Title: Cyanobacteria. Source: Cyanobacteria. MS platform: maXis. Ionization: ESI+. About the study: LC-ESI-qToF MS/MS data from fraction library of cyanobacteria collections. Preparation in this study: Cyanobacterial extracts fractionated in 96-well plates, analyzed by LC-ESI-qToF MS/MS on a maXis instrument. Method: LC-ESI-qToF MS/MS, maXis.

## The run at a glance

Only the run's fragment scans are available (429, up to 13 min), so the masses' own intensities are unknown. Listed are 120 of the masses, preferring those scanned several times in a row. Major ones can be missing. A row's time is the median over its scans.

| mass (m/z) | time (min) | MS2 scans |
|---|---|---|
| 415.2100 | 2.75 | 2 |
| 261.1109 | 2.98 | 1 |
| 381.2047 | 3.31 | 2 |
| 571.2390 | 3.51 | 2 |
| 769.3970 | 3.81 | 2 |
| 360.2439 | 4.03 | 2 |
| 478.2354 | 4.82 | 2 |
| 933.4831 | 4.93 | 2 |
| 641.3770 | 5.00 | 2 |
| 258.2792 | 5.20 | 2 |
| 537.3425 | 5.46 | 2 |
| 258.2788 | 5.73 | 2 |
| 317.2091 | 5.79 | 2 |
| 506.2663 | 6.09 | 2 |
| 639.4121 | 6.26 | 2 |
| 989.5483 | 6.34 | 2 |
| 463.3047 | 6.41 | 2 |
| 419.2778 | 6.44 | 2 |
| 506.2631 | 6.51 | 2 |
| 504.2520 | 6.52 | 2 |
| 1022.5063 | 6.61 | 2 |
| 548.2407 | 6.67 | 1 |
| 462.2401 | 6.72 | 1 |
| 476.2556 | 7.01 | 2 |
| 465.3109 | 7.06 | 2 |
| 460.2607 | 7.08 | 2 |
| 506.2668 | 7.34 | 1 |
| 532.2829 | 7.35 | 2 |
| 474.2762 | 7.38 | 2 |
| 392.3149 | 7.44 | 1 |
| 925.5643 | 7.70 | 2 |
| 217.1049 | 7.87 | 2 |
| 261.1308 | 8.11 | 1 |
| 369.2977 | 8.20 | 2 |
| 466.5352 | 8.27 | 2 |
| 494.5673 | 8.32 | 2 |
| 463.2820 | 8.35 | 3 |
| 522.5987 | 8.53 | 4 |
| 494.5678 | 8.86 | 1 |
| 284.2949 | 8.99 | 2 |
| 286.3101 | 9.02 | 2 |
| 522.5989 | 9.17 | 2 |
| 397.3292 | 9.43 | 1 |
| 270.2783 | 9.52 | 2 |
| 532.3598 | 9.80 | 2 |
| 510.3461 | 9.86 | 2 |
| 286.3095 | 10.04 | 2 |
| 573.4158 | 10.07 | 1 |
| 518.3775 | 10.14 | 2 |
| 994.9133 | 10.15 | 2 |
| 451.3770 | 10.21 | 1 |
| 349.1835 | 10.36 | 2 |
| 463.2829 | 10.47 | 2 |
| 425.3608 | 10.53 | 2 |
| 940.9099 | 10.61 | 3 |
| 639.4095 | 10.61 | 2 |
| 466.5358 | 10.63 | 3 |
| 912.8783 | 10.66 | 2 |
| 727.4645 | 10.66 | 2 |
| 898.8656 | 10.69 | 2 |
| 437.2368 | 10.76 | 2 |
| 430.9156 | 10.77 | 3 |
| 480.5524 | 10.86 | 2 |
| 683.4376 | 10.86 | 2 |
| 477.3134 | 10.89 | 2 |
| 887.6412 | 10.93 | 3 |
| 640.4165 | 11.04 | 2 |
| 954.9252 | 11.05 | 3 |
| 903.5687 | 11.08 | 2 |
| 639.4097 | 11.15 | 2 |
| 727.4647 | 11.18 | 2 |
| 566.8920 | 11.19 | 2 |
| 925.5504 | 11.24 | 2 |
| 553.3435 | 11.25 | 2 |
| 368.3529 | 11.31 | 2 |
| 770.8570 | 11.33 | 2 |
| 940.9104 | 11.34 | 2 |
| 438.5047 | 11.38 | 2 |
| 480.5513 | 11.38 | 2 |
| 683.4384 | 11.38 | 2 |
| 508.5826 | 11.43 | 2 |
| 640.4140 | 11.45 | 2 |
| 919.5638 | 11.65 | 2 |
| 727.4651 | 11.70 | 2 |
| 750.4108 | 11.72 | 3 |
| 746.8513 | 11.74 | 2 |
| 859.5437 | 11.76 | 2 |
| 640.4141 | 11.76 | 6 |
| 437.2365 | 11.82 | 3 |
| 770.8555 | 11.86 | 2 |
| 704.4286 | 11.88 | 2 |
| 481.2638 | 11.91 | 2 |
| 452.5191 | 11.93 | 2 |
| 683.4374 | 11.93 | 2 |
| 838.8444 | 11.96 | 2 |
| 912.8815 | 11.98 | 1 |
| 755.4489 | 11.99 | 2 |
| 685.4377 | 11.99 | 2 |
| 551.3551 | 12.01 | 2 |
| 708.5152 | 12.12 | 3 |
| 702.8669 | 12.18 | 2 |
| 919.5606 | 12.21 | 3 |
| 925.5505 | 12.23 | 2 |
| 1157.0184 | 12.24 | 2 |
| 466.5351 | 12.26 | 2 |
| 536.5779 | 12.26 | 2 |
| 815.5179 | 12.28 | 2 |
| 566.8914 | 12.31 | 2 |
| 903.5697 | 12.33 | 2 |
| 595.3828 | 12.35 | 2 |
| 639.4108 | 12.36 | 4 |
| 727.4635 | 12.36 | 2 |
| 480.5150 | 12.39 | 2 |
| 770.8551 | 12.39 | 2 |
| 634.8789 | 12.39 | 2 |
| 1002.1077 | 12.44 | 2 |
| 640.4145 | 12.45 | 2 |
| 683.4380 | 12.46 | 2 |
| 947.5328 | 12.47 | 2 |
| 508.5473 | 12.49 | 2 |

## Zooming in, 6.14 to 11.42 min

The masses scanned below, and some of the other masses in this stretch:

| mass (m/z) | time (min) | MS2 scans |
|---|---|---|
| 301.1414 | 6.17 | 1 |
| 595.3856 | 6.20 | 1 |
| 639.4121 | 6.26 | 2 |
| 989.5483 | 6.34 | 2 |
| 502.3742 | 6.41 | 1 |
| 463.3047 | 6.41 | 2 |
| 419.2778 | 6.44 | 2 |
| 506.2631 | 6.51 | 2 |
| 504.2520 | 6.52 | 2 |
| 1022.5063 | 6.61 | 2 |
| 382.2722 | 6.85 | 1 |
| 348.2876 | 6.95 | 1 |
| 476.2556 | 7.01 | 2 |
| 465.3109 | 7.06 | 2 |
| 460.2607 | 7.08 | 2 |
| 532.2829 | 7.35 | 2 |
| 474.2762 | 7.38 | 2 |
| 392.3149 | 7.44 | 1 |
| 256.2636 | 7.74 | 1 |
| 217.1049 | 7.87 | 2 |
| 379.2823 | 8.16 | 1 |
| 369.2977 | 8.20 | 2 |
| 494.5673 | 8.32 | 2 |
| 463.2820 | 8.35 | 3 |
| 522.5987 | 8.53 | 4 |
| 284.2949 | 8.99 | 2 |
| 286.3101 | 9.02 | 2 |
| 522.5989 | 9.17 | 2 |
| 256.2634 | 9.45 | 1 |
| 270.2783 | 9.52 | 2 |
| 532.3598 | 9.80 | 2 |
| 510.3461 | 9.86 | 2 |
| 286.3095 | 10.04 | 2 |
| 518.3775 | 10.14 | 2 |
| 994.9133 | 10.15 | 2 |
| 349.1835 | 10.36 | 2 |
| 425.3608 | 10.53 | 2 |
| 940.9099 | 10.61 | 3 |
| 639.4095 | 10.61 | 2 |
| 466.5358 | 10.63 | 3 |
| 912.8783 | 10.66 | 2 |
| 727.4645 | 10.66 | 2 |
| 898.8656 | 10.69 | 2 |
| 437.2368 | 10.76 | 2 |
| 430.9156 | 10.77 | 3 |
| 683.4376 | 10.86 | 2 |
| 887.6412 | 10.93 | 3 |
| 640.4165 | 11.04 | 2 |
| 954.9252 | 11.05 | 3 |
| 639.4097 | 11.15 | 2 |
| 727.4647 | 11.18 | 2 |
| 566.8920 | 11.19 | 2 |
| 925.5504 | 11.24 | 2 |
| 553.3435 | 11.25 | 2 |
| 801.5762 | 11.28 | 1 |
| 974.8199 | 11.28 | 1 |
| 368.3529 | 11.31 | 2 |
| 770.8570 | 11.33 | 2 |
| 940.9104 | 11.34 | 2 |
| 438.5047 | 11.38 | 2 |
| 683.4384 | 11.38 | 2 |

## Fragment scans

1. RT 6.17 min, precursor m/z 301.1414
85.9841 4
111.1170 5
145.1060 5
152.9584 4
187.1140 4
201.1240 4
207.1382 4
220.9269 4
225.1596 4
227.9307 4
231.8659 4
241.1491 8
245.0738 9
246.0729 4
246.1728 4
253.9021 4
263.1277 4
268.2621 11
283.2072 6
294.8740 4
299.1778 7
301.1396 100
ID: Tentative composition C16H22NaO4+. This ion alone may not settle the call.

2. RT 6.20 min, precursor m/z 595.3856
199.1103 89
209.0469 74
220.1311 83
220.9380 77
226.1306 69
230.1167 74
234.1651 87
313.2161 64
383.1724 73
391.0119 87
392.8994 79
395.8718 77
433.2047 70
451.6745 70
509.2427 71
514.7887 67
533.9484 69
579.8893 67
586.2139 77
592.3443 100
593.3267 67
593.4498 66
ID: Tentative composition C31H56NaO9+. This ion alone may not settle the call.

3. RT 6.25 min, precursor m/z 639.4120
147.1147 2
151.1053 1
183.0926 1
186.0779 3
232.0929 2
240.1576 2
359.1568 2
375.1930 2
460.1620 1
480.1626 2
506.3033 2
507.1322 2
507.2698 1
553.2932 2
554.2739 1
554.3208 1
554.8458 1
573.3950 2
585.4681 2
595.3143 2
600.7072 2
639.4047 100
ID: Tentative composition C33H60NaO10+. This ion alone may not settle the call.

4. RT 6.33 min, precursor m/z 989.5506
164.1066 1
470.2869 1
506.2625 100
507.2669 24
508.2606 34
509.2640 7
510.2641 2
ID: Tentative composition C52H84Cl2N2NaO10+.
Possible structures for C26H42ClNO5 [2M+Na]+ (probability):
- Malyngamide I, CCCCCCCC(CC=CCCC(=O)N(C)CC(=CCl)C12OC1CC(O)C(C)C2=O)OC 26%
- Malyngamide S, CCCCCC(CC=CCCC(=O)NCC(=CCl)C1C(=O)C(C)(C)C(=O)C(C)C1(C)O)OC 3%
- not listed 71%

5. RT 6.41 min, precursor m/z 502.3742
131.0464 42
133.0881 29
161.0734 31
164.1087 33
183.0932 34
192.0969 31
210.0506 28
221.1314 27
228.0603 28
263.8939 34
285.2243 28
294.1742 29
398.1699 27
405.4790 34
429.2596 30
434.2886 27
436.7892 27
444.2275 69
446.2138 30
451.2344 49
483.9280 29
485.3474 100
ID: Tentative composition C27H52NO7+. This ion alone may not settle the call. Some main peaks are unassigned, so the spectrum may be mixed.

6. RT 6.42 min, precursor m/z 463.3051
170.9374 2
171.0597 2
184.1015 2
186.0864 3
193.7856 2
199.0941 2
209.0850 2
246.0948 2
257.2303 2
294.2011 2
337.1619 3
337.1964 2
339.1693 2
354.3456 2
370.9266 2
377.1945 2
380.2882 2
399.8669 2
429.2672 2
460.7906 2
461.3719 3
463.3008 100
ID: Tentative composition C25H44NaO6+. This ion alone may not settle the call.

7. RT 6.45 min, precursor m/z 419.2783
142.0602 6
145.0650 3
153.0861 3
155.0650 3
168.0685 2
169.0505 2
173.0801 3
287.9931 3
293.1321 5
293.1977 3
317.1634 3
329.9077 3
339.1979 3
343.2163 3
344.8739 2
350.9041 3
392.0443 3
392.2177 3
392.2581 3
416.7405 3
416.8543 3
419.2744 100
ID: Composition C23H40NaO5+; not identified further. This ion alone may not settle the call.

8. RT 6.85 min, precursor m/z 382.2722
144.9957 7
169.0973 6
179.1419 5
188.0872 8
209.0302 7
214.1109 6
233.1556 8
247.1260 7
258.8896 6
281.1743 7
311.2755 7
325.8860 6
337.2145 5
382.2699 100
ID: Composition C23H37NNaO2+; not identified further. This ion alone may not settle the call.

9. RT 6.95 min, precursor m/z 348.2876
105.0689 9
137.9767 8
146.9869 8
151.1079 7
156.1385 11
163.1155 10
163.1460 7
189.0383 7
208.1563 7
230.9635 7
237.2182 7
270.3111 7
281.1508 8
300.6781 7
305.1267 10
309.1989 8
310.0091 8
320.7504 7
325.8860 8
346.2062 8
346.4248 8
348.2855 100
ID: Tentative composition C22H38NO2+. This scan alone may not settle the call.

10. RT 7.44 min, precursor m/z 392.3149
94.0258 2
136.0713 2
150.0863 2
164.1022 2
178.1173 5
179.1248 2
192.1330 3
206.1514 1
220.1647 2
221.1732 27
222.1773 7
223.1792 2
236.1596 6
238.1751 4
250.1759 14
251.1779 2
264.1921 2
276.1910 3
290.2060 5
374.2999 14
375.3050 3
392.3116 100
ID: Tentative composition C24H42NO3+. This scan alone may not settle the call.

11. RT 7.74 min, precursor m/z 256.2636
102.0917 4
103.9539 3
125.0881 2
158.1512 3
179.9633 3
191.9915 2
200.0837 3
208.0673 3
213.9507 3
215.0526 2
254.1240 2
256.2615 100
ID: Tentative composition C16H34NO+.

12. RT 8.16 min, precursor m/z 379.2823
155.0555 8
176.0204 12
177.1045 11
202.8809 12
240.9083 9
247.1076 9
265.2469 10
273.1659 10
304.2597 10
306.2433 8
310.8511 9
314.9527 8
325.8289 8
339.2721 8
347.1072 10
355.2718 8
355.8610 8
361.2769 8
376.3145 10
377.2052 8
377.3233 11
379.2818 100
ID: Composition C21H40NaO4+; not identified further. This ion alone may not settle the call.

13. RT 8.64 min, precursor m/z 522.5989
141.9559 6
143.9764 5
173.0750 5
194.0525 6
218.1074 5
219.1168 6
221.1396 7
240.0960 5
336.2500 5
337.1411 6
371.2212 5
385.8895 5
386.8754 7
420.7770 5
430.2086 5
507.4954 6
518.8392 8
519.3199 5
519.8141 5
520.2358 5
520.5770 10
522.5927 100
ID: Tentative composition C36H76N+. This scan alone may not settle the call.

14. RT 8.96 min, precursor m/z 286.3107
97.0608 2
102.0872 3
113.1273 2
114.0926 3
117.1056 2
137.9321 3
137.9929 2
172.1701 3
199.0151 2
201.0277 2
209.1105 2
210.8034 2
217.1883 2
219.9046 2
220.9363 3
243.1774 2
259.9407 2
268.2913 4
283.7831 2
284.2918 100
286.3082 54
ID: Composition C18H40NO+; not identified further. This scan alone may not settle the call. Some main peaks are unassigned, so the spectrum may be mixed.

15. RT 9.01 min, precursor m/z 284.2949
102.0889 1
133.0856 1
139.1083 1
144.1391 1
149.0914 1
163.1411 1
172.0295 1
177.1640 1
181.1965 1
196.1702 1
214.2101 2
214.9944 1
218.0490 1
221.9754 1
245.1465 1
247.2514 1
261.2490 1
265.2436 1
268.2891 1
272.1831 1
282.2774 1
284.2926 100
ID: Tentative composition C18H38NO+.

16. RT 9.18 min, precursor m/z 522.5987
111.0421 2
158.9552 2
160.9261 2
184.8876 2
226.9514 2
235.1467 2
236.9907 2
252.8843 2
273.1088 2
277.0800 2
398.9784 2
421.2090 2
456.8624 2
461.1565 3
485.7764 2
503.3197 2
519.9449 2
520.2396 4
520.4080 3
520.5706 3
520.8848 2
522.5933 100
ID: Tentative composition C36H76N+. This scan alone may not settle the call.

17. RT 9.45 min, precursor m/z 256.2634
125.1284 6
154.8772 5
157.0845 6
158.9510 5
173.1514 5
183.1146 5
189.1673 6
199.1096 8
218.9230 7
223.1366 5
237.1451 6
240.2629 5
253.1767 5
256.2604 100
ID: Tentative composition C16H34NO+. Possibly formed in the source.

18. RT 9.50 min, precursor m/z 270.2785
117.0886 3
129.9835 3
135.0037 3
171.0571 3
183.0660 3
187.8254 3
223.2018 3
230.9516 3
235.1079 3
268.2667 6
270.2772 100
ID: Tentative composition C17H36NO+. This scan alone may not settle the call.

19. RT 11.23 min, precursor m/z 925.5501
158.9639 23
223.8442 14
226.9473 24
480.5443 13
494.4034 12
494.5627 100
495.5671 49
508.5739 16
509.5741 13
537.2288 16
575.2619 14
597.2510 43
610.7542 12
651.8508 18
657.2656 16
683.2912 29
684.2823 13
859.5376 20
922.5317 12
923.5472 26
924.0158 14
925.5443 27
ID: Tentative composition C55H74N4NaO7+. This ion alone may not settle the call.

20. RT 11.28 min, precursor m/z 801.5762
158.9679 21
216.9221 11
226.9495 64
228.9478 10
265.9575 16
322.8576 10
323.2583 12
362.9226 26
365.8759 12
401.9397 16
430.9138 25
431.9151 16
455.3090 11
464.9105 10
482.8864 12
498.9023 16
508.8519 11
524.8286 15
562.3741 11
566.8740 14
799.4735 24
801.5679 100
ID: Tentative composition C42H82NaO12+. This ion alone may not settle the call. Some main peaks are unassigned, so the spectrum may be mixed.

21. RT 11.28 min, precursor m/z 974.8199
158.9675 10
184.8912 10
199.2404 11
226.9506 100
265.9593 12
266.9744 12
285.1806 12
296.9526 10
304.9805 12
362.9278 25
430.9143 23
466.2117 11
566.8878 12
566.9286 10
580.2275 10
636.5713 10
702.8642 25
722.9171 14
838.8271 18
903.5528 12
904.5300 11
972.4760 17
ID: Tentative composition C63H108NO6+. Some main peaks are unassigned, so the spectrum may be mixed.

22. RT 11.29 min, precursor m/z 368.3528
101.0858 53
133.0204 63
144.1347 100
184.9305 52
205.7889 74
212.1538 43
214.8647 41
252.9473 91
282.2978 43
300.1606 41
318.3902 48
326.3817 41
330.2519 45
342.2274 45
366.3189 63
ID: Tentative composition C23H46NO2+. This scan alone may not settle the call.

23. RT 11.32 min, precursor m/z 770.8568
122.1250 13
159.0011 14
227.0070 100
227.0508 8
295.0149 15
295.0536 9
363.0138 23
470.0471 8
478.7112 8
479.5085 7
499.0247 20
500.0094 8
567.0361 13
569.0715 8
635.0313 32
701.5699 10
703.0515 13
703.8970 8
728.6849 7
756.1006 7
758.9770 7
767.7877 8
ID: Likely salt cluster ion: C11H7O18F6Na10+. This scan alone may not settle the call.

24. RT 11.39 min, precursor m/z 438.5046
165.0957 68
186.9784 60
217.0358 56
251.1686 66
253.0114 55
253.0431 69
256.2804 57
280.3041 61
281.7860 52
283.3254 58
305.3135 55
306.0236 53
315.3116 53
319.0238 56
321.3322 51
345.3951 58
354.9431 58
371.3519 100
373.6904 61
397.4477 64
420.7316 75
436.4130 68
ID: Tentative composition C30H64N+. This scan alone may not settle the call.

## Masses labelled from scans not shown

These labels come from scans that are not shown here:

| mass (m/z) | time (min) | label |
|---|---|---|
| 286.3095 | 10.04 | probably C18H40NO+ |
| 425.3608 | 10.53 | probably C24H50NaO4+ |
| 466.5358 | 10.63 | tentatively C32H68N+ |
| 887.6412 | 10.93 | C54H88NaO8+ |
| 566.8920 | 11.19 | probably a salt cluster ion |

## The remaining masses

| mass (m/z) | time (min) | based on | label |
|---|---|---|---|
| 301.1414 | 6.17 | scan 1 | tentatively C16H22NaO4+ |
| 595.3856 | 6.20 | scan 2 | tentatively C31H56NaO9+ |
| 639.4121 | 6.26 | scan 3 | tentatively C33H60NaO10+ |
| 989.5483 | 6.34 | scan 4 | tentatively C52H84Cl2N2NaO10+ |
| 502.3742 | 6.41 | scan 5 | tentatively C27H52NO7+ (the spectrum may be mixed) |
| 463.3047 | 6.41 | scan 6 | tentatively C25H44NaO6+ |
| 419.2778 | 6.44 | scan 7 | probably C23H40NaO5+ |
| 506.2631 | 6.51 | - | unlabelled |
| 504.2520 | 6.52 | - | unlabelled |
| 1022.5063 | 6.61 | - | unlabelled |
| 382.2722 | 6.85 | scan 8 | probably C23H37NNaO2+ |
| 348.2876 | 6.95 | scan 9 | tentatively C22H38NO2+ |
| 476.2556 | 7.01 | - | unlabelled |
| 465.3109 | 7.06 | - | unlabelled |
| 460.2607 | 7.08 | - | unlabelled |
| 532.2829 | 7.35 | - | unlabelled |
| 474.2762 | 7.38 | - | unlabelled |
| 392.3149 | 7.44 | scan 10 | tentatively C24H42NO3+ |
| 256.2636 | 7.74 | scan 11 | tentatively C16H34NO+ |
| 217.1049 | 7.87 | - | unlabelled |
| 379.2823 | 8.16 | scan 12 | probably C21H40NaO4+ |
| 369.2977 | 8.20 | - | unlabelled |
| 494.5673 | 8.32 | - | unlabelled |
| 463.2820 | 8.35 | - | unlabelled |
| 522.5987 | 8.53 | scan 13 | tentatively C36H76N+ |
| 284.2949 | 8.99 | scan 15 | tentatively C18H38NO+ |
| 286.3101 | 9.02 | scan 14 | probably C18H40NO+ (the spectrum may be mixed) |
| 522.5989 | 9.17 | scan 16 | tentatively C36H76N+ |
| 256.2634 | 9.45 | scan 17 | tentatively C16H34NO+ |
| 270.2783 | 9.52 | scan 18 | tentatively C17H36NO+ |
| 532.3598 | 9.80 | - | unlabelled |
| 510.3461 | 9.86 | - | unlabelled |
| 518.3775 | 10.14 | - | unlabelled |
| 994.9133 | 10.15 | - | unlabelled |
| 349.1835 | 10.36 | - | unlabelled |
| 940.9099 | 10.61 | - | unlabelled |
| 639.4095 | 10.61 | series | likely an ethoxylated polymer, one of a series with steps of C2H4O |
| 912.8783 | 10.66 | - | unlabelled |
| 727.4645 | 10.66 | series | likely an ethoxylated polymer, one of a series with steps of C2H4O |
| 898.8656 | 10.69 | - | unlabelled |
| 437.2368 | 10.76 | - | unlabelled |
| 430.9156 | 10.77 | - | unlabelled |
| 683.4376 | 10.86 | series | likely an ethoxylated polymer, one of a series with steps of C2H4O |
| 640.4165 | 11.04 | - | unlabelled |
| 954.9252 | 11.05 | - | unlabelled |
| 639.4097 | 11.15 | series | likely an ethoxylated polymer, one of a series with steps of C2H4O |
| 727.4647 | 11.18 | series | likely an ethoxylated polymer, one of a series with steps of C2H4O |
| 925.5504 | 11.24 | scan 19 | tentatively C55H74N4NaO7+ |
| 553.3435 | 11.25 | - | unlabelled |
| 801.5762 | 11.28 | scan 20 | tentatively C42H82NaO12+ (the spectrum may be mixed) |
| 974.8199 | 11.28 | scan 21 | tentatively C63H108NO6+ (the spectrum may be mixed) |
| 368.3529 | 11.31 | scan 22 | tentatively C23H46NO2+ |
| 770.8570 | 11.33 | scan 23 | probably a salt cluster ion |
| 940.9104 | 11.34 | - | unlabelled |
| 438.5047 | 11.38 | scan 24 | tentatively C30H64N+ |
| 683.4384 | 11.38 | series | likely an ethoxylated polymer, one of a series with steps of C2H4O |